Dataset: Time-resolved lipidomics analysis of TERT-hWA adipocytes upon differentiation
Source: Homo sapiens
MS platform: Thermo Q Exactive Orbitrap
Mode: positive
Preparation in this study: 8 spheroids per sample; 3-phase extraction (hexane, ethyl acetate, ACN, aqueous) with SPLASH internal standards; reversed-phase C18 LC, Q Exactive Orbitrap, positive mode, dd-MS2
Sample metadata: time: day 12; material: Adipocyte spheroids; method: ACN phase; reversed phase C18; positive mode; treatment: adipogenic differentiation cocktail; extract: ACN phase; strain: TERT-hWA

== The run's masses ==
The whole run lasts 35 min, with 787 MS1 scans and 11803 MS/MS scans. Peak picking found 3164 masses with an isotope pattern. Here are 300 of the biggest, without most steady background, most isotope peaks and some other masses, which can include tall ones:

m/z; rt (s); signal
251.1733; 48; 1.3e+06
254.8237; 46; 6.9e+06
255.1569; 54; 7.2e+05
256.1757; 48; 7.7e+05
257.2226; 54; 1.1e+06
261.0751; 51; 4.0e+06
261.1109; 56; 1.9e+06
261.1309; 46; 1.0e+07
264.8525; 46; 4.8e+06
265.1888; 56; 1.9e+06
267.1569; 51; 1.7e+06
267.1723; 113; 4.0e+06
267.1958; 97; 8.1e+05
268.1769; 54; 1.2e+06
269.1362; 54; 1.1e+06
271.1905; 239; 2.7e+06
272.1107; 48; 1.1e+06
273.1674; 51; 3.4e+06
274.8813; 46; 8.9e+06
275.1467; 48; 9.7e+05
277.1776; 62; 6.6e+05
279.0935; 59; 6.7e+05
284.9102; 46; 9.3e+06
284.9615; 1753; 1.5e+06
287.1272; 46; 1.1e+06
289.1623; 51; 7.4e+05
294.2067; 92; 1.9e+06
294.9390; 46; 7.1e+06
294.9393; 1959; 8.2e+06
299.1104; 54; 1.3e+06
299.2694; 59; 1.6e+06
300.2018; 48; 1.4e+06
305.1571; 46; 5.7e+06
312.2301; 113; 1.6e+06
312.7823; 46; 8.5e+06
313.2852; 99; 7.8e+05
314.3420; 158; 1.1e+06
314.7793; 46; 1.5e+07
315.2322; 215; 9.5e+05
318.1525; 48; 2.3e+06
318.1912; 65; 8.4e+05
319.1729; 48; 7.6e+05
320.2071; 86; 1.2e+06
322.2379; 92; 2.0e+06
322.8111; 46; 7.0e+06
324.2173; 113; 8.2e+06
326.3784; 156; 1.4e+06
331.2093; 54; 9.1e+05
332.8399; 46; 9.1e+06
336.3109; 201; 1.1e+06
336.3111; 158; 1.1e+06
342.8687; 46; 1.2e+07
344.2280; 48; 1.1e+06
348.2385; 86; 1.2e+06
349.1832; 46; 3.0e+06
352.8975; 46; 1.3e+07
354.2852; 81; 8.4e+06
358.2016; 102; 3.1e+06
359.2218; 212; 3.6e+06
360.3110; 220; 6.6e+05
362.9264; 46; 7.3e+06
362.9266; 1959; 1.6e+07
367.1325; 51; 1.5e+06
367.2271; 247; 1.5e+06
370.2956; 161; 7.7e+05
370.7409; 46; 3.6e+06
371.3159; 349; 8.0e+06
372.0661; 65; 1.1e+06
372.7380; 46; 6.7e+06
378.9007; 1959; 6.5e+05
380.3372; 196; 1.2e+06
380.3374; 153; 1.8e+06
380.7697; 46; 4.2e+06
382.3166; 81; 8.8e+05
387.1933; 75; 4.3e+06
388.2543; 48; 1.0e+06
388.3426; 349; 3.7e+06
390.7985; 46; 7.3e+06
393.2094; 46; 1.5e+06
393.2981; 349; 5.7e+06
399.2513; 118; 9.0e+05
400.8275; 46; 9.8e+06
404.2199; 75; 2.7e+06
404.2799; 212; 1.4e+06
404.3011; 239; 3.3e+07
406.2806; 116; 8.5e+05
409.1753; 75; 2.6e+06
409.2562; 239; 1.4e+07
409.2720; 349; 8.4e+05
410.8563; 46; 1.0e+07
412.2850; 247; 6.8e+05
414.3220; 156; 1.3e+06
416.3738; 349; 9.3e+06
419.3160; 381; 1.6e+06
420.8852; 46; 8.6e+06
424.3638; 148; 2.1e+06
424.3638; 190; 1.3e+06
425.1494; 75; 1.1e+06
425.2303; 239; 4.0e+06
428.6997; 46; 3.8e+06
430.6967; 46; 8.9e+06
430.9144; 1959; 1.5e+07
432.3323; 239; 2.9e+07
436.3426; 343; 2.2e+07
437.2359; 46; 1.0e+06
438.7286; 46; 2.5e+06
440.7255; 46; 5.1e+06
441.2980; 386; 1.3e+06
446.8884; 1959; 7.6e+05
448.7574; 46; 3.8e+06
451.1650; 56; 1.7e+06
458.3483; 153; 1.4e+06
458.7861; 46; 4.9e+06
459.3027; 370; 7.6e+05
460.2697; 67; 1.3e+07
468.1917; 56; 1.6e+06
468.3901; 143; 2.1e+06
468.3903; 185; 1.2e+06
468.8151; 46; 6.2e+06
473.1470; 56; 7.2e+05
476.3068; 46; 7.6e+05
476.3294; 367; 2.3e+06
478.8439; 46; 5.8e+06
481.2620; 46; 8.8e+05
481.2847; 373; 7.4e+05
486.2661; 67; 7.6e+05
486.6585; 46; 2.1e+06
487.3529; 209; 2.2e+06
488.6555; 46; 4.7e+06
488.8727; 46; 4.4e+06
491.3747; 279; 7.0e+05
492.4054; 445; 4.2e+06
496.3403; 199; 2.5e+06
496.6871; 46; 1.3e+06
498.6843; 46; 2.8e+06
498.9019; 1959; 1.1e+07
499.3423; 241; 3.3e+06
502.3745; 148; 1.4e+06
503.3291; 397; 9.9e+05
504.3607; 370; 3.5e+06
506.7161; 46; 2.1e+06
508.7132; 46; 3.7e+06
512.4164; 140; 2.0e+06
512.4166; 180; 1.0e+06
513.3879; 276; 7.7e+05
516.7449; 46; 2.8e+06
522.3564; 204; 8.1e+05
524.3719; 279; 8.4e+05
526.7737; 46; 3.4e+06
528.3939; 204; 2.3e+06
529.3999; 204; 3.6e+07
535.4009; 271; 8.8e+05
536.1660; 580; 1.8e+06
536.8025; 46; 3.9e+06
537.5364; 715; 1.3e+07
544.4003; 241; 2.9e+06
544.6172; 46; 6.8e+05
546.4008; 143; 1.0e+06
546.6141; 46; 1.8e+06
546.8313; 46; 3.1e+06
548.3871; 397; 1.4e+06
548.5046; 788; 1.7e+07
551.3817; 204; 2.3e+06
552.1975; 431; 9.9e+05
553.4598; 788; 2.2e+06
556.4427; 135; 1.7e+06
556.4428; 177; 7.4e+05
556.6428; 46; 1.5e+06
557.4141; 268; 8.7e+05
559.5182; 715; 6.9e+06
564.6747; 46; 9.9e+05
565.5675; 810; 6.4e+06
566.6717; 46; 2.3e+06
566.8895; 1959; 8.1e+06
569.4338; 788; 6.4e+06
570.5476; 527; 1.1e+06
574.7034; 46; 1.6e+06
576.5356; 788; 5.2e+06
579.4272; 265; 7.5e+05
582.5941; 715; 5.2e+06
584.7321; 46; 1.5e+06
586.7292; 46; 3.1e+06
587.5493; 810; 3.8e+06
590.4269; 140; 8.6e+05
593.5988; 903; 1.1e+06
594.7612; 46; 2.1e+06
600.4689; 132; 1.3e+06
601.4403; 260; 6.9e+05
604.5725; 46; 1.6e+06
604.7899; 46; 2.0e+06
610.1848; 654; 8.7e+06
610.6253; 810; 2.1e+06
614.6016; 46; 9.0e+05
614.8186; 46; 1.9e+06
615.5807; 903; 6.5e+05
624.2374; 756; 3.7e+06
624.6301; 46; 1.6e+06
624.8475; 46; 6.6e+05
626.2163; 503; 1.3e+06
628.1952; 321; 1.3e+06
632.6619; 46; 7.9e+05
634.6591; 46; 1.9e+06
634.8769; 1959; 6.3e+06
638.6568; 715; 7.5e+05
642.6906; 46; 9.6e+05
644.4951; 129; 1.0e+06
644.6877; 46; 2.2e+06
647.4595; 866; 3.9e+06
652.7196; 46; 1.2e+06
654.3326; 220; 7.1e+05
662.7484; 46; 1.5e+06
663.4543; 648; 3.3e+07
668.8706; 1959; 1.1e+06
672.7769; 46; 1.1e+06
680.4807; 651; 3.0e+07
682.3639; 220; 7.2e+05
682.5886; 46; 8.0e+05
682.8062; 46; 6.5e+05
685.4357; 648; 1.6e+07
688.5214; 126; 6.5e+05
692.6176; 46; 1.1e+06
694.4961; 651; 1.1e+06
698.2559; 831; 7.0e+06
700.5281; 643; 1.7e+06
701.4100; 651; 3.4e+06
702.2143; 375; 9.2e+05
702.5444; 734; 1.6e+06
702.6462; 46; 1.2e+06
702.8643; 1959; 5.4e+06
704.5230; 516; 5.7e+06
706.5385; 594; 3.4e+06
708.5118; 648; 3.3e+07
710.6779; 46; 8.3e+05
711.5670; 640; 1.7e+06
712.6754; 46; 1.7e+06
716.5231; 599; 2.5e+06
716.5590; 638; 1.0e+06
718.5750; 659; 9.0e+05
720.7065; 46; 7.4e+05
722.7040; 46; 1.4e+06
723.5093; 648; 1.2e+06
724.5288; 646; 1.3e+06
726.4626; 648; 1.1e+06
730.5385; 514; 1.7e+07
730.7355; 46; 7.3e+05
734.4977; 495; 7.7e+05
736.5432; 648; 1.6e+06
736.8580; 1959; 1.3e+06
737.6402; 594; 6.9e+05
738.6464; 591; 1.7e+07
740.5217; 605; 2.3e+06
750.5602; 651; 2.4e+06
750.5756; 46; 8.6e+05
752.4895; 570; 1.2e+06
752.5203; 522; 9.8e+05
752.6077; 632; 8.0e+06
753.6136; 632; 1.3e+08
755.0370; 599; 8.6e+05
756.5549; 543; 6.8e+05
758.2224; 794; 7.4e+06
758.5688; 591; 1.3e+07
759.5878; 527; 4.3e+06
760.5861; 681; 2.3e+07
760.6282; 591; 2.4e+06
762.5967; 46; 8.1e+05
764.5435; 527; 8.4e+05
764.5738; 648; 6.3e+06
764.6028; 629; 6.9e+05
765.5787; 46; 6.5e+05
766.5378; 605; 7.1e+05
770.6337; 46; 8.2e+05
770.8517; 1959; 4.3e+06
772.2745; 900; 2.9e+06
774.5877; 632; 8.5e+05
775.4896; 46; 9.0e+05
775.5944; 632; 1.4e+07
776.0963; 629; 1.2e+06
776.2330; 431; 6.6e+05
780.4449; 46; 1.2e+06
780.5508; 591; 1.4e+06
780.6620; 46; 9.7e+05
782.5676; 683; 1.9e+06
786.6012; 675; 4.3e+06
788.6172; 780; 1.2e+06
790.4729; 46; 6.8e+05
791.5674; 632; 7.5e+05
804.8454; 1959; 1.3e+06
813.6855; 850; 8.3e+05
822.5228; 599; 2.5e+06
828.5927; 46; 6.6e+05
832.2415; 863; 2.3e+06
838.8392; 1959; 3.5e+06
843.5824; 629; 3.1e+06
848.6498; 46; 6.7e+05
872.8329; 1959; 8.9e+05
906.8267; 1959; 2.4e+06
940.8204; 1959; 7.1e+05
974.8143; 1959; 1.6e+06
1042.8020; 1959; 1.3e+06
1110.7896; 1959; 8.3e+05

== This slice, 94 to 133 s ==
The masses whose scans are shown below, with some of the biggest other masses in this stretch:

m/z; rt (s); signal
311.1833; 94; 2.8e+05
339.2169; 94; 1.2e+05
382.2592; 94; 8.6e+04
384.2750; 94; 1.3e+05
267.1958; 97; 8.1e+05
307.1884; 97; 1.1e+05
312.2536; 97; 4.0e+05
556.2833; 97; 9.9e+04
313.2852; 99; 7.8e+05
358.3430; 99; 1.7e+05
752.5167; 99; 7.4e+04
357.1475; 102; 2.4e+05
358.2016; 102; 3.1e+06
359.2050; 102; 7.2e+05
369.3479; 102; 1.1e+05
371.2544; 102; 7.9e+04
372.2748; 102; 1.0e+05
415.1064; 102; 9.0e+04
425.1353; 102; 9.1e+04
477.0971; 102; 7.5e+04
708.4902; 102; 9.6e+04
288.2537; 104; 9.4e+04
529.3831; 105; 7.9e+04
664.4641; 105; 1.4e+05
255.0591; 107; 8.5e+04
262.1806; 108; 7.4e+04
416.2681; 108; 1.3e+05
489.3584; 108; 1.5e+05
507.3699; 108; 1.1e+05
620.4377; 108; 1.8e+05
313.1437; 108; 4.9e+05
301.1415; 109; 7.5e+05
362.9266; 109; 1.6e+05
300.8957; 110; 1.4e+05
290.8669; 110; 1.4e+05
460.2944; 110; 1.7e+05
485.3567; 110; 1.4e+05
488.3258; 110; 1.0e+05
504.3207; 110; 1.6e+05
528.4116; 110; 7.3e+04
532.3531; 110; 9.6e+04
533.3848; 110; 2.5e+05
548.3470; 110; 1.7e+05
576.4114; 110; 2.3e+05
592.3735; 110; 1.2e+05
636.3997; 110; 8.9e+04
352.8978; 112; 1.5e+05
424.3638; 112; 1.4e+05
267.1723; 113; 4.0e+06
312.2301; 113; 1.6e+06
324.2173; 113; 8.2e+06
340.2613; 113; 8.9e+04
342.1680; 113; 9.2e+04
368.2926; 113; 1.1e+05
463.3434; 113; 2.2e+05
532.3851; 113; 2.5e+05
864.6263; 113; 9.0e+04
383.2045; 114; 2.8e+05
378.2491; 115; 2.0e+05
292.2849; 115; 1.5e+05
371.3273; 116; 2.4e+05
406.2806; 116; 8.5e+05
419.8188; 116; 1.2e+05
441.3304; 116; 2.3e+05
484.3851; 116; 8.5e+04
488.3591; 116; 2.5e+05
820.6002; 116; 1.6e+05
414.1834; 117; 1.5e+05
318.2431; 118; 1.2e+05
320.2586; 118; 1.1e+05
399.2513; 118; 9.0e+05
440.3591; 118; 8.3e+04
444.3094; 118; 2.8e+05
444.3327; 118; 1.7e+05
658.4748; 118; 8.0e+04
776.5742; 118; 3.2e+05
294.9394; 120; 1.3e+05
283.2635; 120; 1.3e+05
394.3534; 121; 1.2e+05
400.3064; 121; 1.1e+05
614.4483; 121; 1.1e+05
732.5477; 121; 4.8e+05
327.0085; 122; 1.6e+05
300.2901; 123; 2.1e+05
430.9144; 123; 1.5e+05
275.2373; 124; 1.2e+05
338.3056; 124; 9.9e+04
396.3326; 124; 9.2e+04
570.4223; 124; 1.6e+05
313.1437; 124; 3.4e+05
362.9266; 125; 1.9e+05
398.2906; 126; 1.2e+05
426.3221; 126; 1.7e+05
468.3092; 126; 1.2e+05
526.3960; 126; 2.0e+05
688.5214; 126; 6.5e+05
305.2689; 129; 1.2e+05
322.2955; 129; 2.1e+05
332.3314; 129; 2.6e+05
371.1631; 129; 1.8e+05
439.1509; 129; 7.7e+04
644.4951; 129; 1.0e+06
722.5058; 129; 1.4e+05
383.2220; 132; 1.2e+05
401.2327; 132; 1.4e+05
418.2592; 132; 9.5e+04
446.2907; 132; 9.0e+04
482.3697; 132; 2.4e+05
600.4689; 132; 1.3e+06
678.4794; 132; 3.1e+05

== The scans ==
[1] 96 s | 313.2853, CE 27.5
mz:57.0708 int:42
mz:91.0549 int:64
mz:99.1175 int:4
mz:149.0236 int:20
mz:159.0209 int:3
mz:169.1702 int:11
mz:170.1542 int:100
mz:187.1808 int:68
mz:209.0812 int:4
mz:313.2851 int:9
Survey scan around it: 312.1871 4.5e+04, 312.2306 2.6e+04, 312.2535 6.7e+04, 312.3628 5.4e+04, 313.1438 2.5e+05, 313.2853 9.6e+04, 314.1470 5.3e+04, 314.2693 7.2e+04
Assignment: C18H37N2O2+; most likely C18H36N2O2 as [M+H]+. No structure assigned. (p = 0.98).
Peak formulas, by exact mass:
- 313.2851 precursor
- 187.1808 C10H23N2O+
- 170.1542 C10H20NO+
- 169.1702 C10H21N2+
- 91.0549 C7H7+
- 57.0708 C4H9+

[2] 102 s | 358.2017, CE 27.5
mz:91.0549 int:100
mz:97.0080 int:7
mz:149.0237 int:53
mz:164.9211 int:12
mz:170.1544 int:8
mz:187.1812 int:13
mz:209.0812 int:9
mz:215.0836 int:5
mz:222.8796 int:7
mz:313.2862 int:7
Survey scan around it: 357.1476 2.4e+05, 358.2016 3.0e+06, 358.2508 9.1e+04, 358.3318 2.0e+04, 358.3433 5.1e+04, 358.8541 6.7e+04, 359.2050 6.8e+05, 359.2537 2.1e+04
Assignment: C21H28NO4+; most likely C21H24O4 as [M+NH4]+. No structure assigned. (p = 0.94). Likely class: Benzene and substituted derivatives.
Candidates for C21H24O4 [M+NH4]+, with the chance of each:
- 11% 1-O-butyl 2-O-(1-phenylpropyl) benzene-1,2-dicarboxylate, CCCCOC(=O)c1ccccc1C(=O)OC(CC)c1ccccc1
- 6% 1-O-butyl 2-O-(3-phenylpropyl) benzene-1,2-dicarboxylate, CCCCOC(=O)c1ccccc1C(=O)OCCCc1ccccc1
- 3% 1-O-butyl 3-O-(3-phenylpropyl) benzene-1,3-dicarboxylate, CCCCOC(=O)c1cccc(C(=O)OCCCc2ccccc2)c1
- 80% other
Peak formulas, by exact mass:
- 209.0812 C11H13O4+
- 170.1544 C10H20NO+
- 149.0237 C8H5O3+
- 91.0549 C7H7+

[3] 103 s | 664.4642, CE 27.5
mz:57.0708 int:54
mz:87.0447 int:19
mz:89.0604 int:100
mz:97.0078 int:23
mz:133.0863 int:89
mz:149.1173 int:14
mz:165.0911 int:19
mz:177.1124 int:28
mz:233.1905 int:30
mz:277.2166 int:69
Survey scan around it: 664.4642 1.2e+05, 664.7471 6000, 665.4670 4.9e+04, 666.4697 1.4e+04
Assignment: C34H66NO11+; most likely C34H62O11 as [M+NH4]+. No structure assigned. (p = 0.95).
Candidates for C34H62O11 [M+NH4]+, with the chance of each:
- 48% Oxtoxynol-10, CC(C)(C)CC(C)(C)c1ccc(OCCOCCOCCOCCOCCOCCOCCOCCOCCOCCO)cc1
- 10% CCCCCCCCc1ccc(OCCOCCOCCOCCOCCOCCOCCOCCOCCOCCO)cc1
- 42% other
Peak formulas, by exact mass:
- 277.2166 C18H29O2+
- 233.1905 C16H25O+
- 177.1124 C8H17O4+
- 165.0911 C10H13O2+
- 149.1173 C7H17O3+
- 133.0863 C6H13O3+
- 89.0604 C4H9O2+
- 87.0447 C4H7O2+
- 57.0708 C4H9+

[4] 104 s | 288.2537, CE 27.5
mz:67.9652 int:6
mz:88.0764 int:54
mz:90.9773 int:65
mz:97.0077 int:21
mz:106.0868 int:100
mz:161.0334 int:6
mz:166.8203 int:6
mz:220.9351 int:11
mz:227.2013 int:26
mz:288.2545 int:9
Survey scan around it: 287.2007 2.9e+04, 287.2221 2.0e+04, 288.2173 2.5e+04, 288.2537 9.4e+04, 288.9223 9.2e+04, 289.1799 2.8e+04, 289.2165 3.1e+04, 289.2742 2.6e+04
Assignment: Lauryl diethanolamide, CCCCCCCCCCCC(=O)N(CCO)CCO or a close isomer (C16H33NO3, [M+H]+). (p = 0.93).
Peak formulas, by exact mass:
- 288.2545 precursor
- 227.2013 C14H27O2+ (C2H7NO lost)
- 106.0868 C4H12NO2+
- 88.0764 C4H10NO+

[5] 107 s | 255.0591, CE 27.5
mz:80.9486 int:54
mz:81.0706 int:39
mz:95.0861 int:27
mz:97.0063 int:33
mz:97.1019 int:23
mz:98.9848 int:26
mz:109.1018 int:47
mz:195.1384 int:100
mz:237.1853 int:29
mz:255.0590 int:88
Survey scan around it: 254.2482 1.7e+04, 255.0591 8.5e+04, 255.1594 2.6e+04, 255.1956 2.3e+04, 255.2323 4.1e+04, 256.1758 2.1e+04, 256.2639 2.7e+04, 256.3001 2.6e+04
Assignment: Unassigned. The spectrum may be mixed.

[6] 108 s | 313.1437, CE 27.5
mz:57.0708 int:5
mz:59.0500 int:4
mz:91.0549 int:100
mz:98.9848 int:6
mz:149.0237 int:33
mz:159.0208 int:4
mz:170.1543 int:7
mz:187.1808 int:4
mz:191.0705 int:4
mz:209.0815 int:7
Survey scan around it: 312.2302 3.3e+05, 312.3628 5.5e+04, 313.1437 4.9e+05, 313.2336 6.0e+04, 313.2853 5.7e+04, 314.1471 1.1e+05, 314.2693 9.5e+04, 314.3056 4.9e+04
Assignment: Likely Benzyl butyl phthalate, CCCCOC(=O)c1ccccc1C(=O)OCc1ccccc1 or a close isomer (C19H20O4, [M+H]+). (p = 0.82).
Peak formulas, by exact mass:
- 209.0815 C11H13O4+
- 149.0237 C8H5O3+
- 91.0549 C7H7+
- 57.0708 C4H9+

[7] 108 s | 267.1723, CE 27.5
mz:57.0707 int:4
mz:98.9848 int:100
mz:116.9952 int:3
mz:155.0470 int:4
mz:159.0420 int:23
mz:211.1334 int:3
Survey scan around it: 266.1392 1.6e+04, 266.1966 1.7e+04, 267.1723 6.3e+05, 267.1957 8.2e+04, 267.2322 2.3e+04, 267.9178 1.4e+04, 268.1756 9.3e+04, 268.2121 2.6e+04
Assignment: C12H27O4P, seen as [M+H]+. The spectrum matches Tributyl phosphate, CCCCOP(=O)(OCCCC)OCCCC (MSI level 2).
Peak formulas, by exact mass:
- 155.0470 C4H12O4P+
- 98.9848 H4O4P+
- 57.0707 C4H9+

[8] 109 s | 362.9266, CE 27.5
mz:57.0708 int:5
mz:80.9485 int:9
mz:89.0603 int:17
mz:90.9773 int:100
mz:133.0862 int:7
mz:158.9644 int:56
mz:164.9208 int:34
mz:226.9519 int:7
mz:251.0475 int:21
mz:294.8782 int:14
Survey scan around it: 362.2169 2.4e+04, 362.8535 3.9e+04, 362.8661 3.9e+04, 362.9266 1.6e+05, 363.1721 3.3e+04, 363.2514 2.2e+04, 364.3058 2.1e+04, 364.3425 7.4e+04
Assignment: Likely salt cluster ion. (p = 0.94)

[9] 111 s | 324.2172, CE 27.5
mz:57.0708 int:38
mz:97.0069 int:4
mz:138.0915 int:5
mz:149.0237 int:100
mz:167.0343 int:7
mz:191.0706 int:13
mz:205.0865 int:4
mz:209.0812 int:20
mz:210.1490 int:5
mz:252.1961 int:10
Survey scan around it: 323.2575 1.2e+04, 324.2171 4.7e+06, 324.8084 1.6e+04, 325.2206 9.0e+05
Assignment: C18H30NO4+; most likely C18H26O4 as [M+NH4]+. No structure assigned. (p = 0.93).
Peak formulas, by exact mass:
- 252.1961 C15H26NO2+ (C3H4O2 lost)
- 210.1490 C12H20NO2+
- 209.0812 C11H13O4+
- 167.0343 C8H7O4+
- 149.0237 C8H5O3+
- 57.0708 C4H9+

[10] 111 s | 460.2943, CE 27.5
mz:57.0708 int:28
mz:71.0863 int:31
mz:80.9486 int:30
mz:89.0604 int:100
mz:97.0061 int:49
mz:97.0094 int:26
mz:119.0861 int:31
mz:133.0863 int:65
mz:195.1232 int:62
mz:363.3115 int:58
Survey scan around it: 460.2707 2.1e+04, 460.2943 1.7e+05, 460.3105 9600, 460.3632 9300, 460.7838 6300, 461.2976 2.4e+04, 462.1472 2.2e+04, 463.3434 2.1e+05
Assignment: Tentative composition C20H46NO8S+. (p = 0.58).
Candidates for C20H42O8S [M+NH4]+, with the chance of each:
- 44% CCCCCCCCCCCCOCCOCCOCCOCCOS(=O)(=O)O
- 56% other
Peak formulas, by exact mass:
- 363.3115 C20H43O5+ (H3NO3S lost)
- 195.1232 C8H19O5+
- 133.0863 C6H13O3+
- 119.0861 C9H11+
- 89.0604 C4H9O2+
- 71.0863 C5H11+
- 57.0708 C4H9+

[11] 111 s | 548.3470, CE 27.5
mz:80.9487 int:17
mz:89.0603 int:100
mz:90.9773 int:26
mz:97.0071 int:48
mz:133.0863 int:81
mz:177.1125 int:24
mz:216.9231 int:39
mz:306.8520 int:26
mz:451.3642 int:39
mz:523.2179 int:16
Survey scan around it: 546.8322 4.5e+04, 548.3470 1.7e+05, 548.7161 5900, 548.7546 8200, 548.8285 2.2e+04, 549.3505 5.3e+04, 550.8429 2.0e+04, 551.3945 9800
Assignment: Tentatively CCCCCCCCCCCCOCCOCCOCCOCCOCCOCCOS(=O)(=O)O or a related isomer (C24H50O10S, [M+NH4]+). (p = 0.59). Likely class: Organic sulfuric acids and derivatives. This scan alone may not settle the call.
Peak formulas, by exact mass:
- 451.3642 C24H51O7+ (H3NO3S lost)
- 177.1125 C8H17O4+
- 133.0863 C6H13O3+
- 89.0603 C4H9O2+

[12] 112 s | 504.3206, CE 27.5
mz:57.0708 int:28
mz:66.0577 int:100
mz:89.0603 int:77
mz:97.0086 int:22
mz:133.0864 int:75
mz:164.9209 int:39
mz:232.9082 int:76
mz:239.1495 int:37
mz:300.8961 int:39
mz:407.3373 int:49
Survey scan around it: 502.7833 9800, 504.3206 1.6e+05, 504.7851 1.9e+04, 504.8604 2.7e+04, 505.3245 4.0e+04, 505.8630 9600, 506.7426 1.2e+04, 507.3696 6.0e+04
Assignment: Tentative composition C22H50NO9S+. Some main peaks are unassigned, so the spectrum may be mixed.

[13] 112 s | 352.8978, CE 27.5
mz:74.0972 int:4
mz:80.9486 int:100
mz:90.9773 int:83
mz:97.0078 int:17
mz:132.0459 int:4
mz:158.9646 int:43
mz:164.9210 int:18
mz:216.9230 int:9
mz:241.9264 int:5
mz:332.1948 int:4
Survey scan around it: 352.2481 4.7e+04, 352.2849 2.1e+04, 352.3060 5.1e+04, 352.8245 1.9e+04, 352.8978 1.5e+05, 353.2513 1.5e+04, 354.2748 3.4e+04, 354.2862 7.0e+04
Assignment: Likely inorganic or metal-containing ion. (p = 0.80)

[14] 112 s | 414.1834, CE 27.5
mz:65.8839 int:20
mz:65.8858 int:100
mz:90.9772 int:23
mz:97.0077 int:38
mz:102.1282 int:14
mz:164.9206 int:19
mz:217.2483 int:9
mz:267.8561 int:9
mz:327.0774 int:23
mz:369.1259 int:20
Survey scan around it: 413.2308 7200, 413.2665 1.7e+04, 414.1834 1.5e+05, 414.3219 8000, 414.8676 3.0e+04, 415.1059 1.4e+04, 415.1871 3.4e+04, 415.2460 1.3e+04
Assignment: Losses from the precursor: C2H7N to 369.1259. Fragments with one fitting formula: 102.1282 C6H16N+.

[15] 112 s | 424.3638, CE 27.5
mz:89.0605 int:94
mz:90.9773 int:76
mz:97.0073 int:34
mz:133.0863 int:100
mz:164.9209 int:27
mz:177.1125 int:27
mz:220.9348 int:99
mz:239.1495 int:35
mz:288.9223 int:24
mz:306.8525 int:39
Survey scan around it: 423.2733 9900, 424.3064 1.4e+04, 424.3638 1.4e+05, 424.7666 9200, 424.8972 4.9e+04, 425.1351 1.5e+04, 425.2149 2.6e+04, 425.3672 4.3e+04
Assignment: Tentatively Laureth-5, CCCCCCCCCCCCOCCOCCOCCOCCOCCO or a related isomer (C22H46O6, [M+NH4]+). (p = 0.58).
Peak formulas, by exact mass:
- 239.1495 C10H23O6+

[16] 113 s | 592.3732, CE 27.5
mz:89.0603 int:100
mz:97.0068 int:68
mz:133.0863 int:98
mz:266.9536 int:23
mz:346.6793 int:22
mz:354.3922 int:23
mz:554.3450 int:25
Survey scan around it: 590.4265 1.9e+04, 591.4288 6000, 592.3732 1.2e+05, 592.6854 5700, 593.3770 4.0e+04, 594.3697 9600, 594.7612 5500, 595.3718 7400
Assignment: Likely CCCCCCCCCCCCOCCOCCOCCOCCOCCOCCOCCOS(=O)(=O)O or a close isomer (C26H54O11S, [M+NH4]+). (p = 0.71).
Peak formulas, by exact mass:
- 133.0863 C6H13O3+
- 89.0603 C4H9O2+

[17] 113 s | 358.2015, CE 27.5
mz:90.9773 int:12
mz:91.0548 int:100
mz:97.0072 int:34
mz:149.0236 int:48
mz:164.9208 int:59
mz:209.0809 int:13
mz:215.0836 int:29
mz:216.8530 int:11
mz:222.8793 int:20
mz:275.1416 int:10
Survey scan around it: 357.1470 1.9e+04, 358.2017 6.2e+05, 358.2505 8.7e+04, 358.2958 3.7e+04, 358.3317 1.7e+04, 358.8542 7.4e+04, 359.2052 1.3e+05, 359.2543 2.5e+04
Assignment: The ion is C21H28NO4+. This scan alone may not settle the call. Some main peaks are unassigned, so the spectrum may be mixed.

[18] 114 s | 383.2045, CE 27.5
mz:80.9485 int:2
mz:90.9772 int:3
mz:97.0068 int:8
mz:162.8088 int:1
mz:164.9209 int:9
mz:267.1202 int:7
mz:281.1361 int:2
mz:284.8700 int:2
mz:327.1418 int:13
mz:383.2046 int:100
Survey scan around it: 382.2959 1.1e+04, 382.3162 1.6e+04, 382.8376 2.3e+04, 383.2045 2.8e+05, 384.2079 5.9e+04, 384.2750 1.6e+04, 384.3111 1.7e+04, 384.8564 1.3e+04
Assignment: The ion is C18H32NaO7+. This scan alone may not settle the call.

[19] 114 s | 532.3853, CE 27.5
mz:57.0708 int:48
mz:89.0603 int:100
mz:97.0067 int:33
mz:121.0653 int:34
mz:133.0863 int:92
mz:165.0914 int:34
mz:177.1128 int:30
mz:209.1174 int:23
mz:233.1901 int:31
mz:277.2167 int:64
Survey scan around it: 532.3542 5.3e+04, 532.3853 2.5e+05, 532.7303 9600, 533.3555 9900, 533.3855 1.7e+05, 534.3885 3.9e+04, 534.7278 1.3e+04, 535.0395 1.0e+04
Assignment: Fragments with one fitting formula: 165.0914 C10H13O2+, 133.0863 C6H13O3+, 121.0653 C8H9O+, 89.0603 C4H9O2+.

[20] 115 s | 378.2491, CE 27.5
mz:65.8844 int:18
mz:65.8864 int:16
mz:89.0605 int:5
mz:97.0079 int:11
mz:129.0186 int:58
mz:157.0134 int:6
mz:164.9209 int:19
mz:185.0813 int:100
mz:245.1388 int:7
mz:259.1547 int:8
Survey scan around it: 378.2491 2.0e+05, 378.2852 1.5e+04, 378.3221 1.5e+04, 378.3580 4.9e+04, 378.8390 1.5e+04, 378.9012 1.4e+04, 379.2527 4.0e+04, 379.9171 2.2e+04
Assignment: Tentatively Tributyl citrate, CCCCOC(=O)CC(O)(CC(=O)OCCCC)C(=O)OCCCC (C18H32O7, [M+NH4]+). (p = 0.70).
Candidates for C18H32O7 [M+NH4]+, with the chance of each:
- 70% Tributyl citrate, CCCCOC(=O)CC(O)(CC(=O)OCCCC)C(=O)OCCCC
- 5% tris(2-methylpropyl) 2-hydroxypropane-1,2,3-tricarboxylate, CC(C)COC(=O)CC(O)(CC(=O)OCC(C)C)C(=O)OCC(C)C
- 3% dibutyl 2-(1-butylperoxyethenyl)-2-hydroxybutanedioate, C=C(OOCCCC)C(O)(CC(=O)OCCCC)C(=O)OCCCC
- 22% other
Peak formulas, by exact mass:
- 259.1547 C13H23O5+
- 245.1388 C12H21O5+
- 185.0813 C9H13O4+
- 157.0134 C6H5O5+
- 129.0186 C5H5O4+
- 89.0605 C4H9O2+

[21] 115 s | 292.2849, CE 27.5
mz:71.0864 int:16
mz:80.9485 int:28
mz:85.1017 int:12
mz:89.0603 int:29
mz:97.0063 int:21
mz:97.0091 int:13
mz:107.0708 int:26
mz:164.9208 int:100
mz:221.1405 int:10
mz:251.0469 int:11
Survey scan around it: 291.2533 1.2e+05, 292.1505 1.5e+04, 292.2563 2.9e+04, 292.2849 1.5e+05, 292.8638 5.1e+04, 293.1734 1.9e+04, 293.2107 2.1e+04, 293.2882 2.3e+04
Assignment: The ion is C16H38NO3+. This scan alone may not settle the call. Some main peaks are unassigned, so the spectrum may be mixed.

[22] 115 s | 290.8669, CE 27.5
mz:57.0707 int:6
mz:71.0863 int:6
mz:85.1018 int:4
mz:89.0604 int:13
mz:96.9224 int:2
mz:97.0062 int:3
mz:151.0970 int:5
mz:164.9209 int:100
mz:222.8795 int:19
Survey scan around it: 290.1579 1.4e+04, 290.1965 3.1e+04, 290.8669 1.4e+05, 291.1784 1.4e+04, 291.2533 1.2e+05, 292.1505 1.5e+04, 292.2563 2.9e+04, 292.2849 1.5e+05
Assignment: Likely inorganic or metal-containing ion. (p = 0.80) The spectrum may be mixed.

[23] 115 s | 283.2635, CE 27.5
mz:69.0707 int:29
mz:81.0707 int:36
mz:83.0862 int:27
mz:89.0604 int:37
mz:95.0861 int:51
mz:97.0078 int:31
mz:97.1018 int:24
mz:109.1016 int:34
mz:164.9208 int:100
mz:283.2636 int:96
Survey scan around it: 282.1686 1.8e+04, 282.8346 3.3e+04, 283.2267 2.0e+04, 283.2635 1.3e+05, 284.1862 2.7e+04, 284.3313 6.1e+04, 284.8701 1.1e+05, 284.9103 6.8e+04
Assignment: C18H35O2+; most likely C18H34O2 as [M+H]+. No structure assigned. (p = 0.91).
Peak formulas, by exact mass:
- 283.2636 precursor
- 109.1016 C8H13+
- 97.1018 C7H13+
- 95.0861 C7H11+
- 83.0862 C6H11+
- 81.0707 C6H9+
- 69.0707 C5H9+

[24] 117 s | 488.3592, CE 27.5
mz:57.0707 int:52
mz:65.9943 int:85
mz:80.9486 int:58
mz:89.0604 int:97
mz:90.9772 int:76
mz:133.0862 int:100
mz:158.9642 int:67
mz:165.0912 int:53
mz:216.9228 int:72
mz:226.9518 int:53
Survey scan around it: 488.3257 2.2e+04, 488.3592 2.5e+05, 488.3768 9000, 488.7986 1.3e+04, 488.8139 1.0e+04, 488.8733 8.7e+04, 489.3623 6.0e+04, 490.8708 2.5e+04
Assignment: C26H50NO7+; most likely C26H46O7 as [M+NH4]+. No structure assigned. (p = 0.98).
Candidates for C26H46O7 [M+NH4]+, with the chance of each:
- 48% CC(C)(C)CC(C)(C)c1ccc(OCCOCCOCCOCCOCCOCCO)cc1
- 5% CCCCCCCCc1ccc(OCCOCCOCCOCCOCCOCCO)cc1
- 47% other
Peak formulas, by exact mass:
- 165.0912 C10H13O2+
- 57.0707 C4H9+

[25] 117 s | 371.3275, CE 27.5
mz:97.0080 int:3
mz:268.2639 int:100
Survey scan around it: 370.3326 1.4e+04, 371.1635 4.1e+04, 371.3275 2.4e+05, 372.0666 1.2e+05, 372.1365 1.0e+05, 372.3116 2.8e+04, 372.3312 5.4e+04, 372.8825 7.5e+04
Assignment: The ion is C21H43N2O3+. (p = 0.97).
Peak formulas, by exact mass:
- 268.2639 C17H34NO+

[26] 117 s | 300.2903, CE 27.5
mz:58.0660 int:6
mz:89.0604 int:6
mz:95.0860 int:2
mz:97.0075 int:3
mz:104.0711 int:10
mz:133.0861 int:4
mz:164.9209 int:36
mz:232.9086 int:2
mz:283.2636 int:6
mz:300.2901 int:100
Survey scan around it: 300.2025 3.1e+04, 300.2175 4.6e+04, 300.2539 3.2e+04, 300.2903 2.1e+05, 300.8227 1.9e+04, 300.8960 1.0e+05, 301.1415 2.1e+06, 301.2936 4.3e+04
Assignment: Tentative composition C18H38NO2+.

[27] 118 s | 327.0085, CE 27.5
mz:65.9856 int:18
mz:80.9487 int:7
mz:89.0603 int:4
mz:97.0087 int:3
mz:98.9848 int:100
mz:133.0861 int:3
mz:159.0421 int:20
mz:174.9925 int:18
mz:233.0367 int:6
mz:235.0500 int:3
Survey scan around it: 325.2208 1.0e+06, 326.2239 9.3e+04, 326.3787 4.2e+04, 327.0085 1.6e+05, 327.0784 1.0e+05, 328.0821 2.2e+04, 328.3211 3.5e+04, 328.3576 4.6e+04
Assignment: Tentative composition C9H19Cl3O4P+.

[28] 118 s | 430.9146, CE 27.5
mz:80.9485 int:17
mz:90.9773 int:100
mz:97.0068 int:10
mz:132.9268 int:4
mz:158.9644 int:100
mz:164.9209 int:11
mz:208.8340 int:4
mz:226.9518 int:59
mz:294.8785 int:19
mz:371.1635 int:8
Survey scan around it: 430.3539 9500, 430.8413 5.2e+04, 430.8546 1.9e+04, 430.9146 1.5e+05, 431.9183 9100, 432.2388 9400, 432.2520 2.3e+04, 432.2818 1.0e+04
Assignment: Likely salt cluster ion. (p = 0.84)

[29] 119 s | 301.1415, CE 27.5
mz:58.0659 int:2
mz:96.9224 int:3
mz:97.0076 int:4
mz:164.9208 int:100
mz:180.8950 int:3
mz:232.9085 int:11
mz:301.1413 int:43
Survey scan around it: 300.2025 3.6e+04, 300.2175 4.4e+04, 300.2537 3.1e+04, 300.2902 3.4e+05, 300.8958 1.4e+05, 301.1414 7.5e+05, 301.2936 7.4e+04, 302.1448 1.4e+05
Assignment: The ion is C16H22NaO4+. Another ion of the same compound would help confirm this. Some main peaks are unassigned, so the spectrum may be mixed.

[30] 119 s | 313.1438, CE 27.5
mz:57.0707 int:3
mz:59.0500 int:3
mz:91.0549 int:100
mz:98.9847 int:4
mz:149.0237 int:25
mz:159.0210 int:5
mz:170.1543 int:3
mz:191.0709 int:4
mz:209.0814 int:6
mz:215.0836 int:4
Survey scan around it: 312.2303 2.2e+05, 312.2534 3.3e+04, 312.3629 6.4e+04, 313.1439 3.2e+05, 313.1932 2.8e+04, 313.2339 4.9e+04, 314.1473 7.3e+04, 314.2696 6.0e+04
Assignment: Likely Benzyl butyl phthalate, CCCCOC(=O)c1ccccc1C(=O)OCc1ccccc1 or a close isomer (C19H20O4, [M+H]+). (p = 0.83).
Peak formulas, by exact mass:
- 209.0814 C11H13O4+
- 191.0709 C11H11O3+
- 149.0237 C8H5O3+
- 91.0549 C7H7+

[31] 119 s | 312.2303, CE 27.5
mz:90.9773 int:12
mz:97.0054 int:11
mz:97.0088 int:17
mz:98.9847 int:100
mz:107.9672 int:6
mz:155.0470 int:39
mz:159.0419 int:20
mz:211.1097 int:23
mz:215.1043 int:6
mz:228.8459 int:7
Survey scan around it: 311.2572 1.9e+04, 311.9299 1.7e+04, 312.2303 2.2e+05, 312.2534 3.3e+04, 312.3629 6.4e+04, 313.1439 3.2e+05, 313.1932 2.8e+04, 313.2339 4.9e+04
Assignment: Tentative composition C14H35NO4P+. (p = 0.72).
Candidates for C14H31O4P [M+NH4]+, with the chance of each:
- 11% dibutyl hexyl phosphate, CCCCCCOP(=O)(OCCCC)OCCCC
- 4% butyl ethyl octyl phosphate, CCCCCCCCOP(=O)(OCC)OCCCC
- 85% other
Peak formulas, by exact mass:
- 211.1097 C8H20O4P+
- 155.0470 C4H12O4P+
- 98.9847 H4O4P+
- 97.0054 CH6O3P+

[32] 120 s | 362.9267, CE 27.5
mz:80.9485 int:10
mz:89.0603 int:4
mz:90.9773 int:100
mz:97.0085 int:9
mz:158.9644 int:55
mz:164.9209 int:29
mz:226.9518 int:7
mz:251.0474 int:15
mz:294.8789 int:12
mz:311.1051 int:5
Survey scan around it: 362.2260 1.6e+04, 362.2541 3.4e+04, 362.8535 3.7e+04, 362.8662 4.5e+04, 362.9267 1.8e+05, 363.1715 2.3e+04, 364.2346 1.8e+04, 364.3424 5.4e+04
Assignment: Likely salt cluster ion. (p = 0.80)

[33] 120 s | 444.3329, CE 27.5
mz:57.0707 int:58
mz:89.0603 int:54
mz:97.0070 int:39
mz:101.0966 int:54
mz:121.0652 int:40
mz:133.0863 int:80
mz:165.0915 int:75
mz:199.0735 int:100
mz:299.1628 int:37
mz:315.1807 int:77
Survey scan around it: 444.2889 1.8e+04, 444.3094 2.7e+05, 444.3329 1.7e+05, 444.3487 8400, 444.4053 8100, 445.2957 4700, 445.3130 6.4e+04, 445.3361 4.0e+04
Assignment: The ion is C24H46NO6+. This scan alone may not settle the call. (p = 0.98) The spectrum may be mixed.
Peak formulas, by exact mass:
- 315.1807 C16H27O6+
- 165.0915 C10H13O2+
- 121.0652 C8H9O+
- 101.0966 C6H13O+
- 57.0707 C4H9+

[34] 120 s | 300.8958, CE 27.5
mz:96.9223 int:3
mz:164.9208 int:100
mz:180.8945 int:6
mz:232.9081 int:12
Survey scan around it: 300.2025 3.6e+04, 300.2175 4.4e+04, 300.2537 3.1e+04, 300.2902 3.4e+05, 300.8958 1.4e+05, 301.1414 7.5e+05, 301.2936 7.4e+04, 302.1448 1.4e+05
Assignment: Likely inorganic or metal-containing ion. (p = 0.80) The spectrum may be mixed.

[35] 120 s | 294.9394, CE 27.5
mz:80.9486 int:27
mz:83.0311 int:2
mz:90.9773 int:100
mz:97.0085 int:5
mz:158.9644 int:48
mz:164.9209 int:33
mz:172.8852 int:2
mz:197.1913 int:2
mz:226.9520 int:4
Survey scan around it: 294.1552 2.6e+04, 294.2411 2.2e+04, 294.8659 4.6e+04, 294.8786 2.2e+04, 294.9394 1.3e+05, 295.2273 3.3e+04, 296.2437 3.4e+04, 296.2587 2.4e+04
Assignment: Likely salt cluster ion. (p = 0.80) The spectrum may be mixed.

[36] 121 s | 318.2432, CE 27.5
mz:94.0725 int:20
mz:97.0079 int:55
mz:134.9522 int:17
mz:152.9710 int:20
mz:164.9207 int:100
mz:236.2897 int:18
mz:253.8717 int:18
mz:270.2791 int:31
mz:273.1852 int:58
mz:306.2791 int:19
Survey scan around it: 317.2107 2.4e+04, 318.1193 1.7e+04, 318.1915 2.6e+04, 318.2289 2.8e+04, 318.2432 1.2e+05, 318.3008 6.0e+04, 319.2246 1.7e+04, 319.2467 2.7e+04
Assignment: Tentative composition C20H32NO2+. This scan alone may not settle the call. The spectrum may be mixed.

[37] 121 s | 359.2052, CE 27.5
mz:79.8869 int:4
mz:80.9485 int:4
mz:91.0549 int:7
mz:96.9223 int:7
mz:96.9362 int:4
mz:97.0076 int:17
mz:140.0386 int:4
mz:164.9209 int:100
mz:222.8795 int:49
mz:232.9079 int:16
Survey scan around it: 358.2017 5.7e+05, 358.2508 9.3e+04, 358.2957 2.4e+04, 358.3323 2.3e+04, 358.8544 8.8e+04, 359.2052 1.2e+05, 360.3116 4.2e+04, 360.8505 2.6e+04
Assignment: The ion is C21H28NO4+. The selected precursor is its M+1 isotope peak. The spectrum may be mixed.

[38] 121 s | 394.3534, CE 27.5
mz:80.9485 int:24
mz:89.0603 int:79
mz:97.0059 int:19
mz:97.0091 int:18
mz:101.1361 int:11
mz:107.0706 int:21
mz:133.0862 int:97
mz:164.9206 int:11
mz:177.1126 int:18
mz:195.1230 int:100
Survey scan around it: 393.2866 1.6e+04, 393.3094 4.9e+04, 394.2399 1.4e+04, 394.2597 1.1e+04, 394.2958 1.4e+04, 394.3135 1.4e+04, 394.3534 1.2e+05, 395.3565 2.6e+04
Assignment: C21H48NO5+; most likely C21H44O5 as [M+NH4]+. No structure assigned. (p = 0.87). Likely class: Organooxygen compounds.
Candidates for C21H44O5 [M+NH4]+, with the chance of each:
- 23% 2-[2-[2-(2-tridecoxyethoxy)ethoxy]ethoxy]ethanol, CCCCCCCCCCCCCOCCOCCOCCOCCO
- 4% CCCCCCCCCCCC(C)OCCOCCOCCOCCO (in silico)
- 73% other
Peak formulas, by exact mass:
- 195.1230 C8H19O5+
- 107.0706 C4H11O3+

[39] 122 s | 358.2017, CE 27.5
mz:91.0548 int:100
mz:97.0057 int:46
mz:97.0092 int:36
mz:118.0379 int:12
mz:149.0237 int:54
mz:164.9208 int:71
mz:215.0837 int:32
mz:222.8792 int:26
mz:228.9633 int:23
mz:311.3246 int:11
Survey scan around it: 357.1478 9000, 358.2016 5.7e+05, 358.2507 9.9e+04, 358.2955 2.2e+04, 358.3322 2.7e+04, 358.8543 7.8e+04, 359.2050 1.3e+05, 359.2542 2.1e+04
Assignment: The ion is C21H28NO4+. This scan alone may not settle the call. Some main peaks are unassigned, so the spectrum may be mixed.

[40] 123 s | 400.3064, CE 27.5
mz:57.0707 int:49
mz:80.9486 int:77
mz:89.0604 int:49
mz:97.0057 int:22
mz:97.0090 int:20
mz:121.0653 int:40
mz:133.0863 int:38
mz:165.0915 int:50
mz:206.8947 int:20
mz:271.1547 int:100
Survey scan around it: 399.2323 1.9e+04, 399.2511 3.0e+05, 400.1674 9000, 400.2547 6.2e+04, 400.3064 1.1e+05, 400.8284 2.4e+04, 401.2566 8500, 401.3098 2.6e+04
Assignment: Tentatively Triton X-45(n=4), CC(C)(C)CC(C)(C)c1ccc(OCCOCCOCCOCCO)cc1 (C22H38O5, [M+NH4]+). (p = 0.59).
Candidates for C22H38O5 [M+NH4]+, with the chance of each:
- 59% Triton X-45(n=4), CC(C)(C)CC(C)(C)c1ccc(OCCOCCOCCOCCO)cc1
- 41% other
Peak formulas, by exact mass:
- 271.1547 C14H23O5+
- 165.0915 C10H13O2+
- 121.0653 C8H9O+
- 57.0707 C4H9+

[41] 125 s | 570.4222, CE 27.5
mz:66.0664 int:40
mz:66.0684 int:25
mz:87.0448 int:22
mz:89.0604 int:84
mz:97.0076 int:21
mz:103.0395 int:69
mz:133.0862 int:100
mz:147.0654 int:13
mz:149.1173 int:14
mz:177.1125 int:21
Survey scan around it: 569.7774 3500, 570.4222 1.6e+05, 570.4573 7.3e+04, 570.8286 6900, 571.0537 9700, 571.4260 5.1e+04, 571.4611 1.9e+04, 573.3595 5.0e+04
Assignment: C28H60NO10+; most likely C28H56O10 as [M+NH4]+. No structure assigned. (p = 0.95). Likely class: Carboxylic acids and derivatives.
Candidates for C28H56O10 [M+NH4]+, with the chance of each:
- 12% CCCCCCCCCCCCOC(=O)COCCOCCOCCOCCOCCOCCOCCO (in silico)
- 5% CCCCCCCCCCCCOCCOCCOCCOCCOCCOCCOCCOCC(=O)O
- 83% other
Peak formulas, by exact mass:
- 177.1125 C8H17O4+
- 149.1173 C7H17O3+
- 147.0654 C6H11O4+
- 133.0862 C6H13O3+
- 103.0395 C4H7O3+
- 89.0604 C4H9O2+
- 87.0448 C4H7O2+

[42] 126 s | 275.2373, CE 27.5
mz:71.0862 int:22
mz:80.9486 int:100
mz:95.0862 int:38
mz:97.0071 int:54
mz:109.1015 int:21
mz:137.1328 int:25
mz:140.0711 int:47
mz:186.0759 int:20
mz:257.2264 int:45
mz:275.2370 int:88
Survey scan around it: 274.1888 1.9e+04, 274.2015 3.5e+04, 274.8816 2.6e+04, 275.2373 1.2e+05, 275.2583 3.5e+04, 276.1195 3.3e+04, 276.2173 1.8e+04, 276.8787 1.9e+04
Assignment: The ion is C19H31O+. (p = 0.99).
Peak formulas, by exact mass:
- 275.2370 precursor
- 257.2264 C19H29+ (H2O lost)
- 137.1328 C10H17+
- 109.1015 C8H13+
- 95.0862 C7H11+
- 71.0862 C5H11+

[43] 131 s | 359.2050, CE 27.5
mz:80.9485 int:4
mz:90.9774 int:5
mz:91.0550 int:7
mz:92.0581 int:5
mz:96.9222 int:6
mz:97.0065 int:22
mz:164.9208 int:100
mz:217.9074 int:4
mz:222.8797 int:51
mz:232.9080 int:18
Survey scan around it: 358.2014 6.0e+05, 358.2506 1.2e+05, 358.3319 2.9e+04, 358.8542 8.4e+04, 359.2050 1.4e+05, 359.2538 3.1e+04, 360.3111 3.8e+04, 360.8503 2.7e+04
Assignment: The ion is C21H28NO4+. The selected precursor is its M+1 isotope peak.

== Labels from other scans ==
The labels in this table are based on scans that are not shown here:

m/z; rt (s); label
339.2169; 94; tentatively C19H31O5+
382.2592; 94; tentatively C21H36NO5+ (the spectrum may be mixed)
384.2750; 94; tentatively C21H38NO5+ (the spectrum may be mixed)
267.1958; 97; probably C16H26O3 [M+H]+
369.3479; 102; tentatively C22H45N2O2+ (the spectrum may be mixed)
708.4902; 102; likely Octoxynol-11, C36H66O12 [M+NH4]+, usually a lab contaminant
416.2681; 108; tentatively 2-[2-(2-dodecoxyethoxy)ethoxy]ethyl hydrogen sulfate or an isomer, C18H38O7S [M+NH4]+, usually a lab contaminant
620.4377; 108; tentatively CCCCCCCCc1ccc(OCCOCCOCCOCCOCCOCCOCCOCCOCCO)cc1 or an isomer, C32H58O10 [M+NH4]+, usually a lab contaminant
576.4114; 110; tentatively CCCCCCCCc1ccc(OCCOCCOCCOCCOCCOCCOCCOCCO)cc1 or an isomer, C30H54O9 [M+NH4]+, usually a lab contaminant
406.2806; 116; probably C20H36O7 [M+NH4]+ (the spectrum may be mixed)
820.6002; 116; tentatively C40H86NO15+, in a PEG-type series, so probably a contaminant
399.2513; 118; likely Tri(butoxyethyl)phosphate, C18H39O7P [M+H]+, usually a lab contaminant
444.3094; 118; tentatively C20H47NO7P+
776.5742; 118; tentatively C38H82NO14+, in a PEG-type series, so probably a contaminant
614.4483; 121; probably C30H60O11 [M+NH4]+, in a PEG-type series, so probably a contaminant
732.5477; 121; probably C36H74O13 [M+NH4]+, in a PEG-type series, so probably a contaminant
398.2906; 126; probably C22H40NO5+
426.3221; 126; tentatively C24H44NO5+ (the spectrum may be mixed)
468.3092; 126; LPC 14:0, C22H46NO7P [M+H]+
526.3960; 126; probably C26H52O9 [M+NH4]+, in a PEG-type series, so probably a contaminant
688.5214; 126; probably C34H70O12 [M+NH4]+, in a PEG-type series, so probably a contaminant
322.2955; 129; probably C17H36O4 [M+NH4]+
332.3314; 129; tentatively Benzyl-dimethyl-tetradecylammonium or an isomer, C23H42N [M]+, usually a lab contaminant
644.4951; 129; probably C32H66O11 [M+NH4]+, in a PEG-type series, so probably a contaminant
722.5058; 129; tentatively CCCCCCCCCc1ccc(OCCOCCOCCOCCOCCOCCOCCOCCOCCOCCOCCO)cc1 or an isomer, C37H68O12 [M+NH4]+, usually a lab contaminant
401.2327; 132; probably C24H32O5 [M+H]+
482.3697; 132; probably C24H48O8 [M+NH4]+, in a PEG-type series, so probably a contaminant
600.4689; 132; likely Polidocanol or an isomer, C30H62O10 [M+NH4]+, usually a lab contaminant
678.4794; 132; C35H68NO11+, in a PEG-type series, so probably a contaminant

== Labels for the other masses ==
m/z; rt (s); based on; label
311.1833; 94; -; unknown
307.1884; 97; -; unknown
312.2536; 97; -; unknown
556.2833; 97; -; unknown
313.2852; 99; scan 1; probably C18H36N2O2 [M+H]+
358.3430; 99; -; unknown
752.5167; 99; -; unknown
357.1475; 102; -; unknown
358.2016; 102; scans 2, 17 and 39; probably C21H24O4 [M+NH4]+
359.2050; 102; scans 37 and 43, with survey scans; probably an isotope peak of 358.2016
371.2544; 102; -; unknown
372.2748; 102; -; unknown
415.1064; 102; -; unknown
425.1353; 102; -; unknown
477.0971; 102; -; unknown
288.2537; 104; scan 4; Lauryl diethanolamide or an isomer, C16H33NO3 [M+H]+, usually a lab contaminant
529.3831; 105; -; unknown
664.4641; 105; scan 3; probably C34H62O11 [M+NH4]+, in a PEG-type series, so probably a contaminant
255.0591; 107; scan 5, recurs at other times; unknown (perhaps background, or a peak's tail)
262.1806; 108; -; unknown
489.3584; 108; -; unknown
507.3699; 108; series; likely a PEG-type polymer or detergent, one of a series 44.026 Da apart in neutral mass
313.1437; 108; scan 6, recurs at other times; likely Benzyl butyl phthalate or an isomer, C19H20O4 [M+H]+, usually a lab contaminant (perhaps background, or a peak's tail)
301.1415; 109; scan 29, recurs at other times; probably C16H22NaO4+ (the spectrum may be mixed) (perhaps background, or a peak's tail)
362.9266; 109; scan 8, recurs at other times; probably a salt cluster ion (perhaps background, or a peak's tail)
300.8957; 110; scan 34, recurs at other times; probably an inorganic or metal-containing ion (perhaps background, or a peak's tail)
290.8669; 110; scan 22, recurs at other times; probably an inorganic or metal-containing ion (perhaps background, or a peak's tail)
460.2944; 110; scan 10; tentatively C20H46NO8S+
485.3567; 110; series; likely a PEG-type polymer or detergent, one of a series 44.026 Da apart in neutral mass
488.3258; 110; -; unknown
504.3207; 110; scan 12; tentatively C22H50NO9S+ (the spectrum may be mixed)
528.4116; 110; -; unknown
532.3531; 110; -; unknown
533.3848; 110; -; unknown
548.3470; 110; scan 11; tentatively CCCCCCCCCCCCOCCOCCOCCOCCOCCOCCOS(=O)(=O)O or an isomer, C24H50O10S [M+NH4]+, usually a lab contaminant
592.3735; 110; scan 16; likely CCCCCCCCCCCCOCCOCCOCCOCCOCCOCCOCCOS(=O)(=O)O or an isomer, C26H54O11S [M+NH4]+, usually a lab contaminant
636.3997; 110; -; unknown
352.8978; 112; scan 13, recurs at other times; probably an inorganic or metal-containing ion (perhaps background, or a peak's tail)
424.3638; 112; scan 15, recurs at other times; tentatively Laureth-5 or an isomer, C22H46O6 [M+NH4]+, usually a lab contaminant (perhaps background, or a peak's tail)
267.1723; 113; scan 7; putatively Tributyl phosphate, C12H27O4P [M+H]+, usually a lab contaminant
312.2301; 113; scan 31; tentatively C14H35NO4P+
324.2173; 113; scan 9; probably C18H26O4 [M+NH4]+
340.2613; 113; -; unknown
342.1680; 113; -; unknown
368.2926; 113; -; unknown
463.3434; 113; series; likely a PEG-type polymer or detergent, one of a series 44.026 Da apart in neutral mass
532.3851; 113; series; likely a PEG-type polymer or detergent, one of a series 44.026 Da apart in neutral mass
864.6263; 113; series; likely a PEG-type polymer or detergent, one of a series 44.026 Da apart in neutral mass
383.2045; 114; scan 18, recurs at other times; probably C18H32NaO7+ (perhaps background, or a peak's tail)
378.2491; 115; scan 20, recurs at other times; tentatively Tributyl citrate, C18H32O7 [M+NH4]+, usually a lab contaminant (perhaps background, or a peak's tail)
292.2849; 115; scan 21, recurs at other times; probably C16H38NO3+ (the spectrum may be mixed) (perhaps background, or a peak's tail)
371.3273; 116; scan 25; C21H43N2O3+
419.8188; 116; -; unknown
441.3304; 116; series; likely a PEG-type polymer or detergent, one of a series 44.026 Da apart in neutral mass
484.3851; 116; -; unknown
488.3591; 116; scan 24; probably C26H46O7 [M+NH4]+, in a PEG-type series, so probably a contaminant
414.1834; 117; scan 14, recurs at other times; unknown (perhaps background, or a peak's tail)
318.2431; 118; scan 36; tentatively C20H32NO2+ (the spectrum may be mixed)
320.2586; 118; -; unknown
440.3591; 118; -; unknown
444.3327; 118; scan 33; probably C24H46NO6+ (the spectrum may be mixed), in a PEG-type series, so probably a contaminant
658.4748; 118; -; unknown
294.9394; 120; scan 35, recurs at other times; probably a salt cluster ion (perhaps background, or a peak's tail)
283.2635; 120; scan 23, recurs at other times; probably C18H34O2 [M+H]+ (perhaps background, or a peak's tail)
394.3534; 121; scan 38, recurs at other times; probably C21H44O5 [M+NH4]+ (perhaps background, or a peak's tail)
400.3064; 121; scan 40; tentatively Triton X-45(n=4), C22H38O5 [M+NH4]+, usually a lab contaminant
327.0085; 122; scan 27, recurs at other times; tentatively C9H19Cl3O4P+ (perhaps background, or a peak's tail)
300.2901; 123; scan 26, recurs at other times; tentatively C18H38NO2+ (perhaps background, or a peak's tail)
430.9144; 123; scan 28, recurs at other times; probably a salt cluster ion (perhaps background, or a peak's tail)
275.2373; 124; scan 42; C19H31O+
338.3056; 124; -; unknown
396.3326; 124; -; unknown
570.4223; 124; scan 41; probably C28H56O10 [M+NH4]+, in a PEG-type series, so probably a contaminant
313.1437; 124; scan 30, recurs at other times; likely Benzyl butyl phthalate or an isomer, C19H20O4 [M+H]+, usually a lab contaminant (perhaps background, or a peak's tail)
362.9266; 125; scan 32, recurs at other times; probably a salt cluster ion (perhaps background, or a peak's tail)
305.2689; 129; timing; probably [M+H]+ of the molecule that gives 322.2955 (C17H36O4)
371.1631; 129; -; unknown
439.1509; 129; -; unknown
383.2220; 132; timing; probably [M+H-H2O]+ of the molecule that gives 401.2327 (C24H32O5)
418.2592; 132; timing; probably [M+NH4]+ of the molecule that gives 401.2327 (C24H32O5)
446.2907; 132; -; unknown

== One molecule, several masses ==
- At 129 s, 2 masses probably come from one molecule, C17H36O4: 322.2955 [M+NH4]+ and 305.2689 [M+H]+.
- At 132 s, 3 masses probably come from one molecule, C24H32O5: 401.2327 [M+H]+, 418.2592 [M+NH4]+ and 383.2220 [M+H-H2O]+.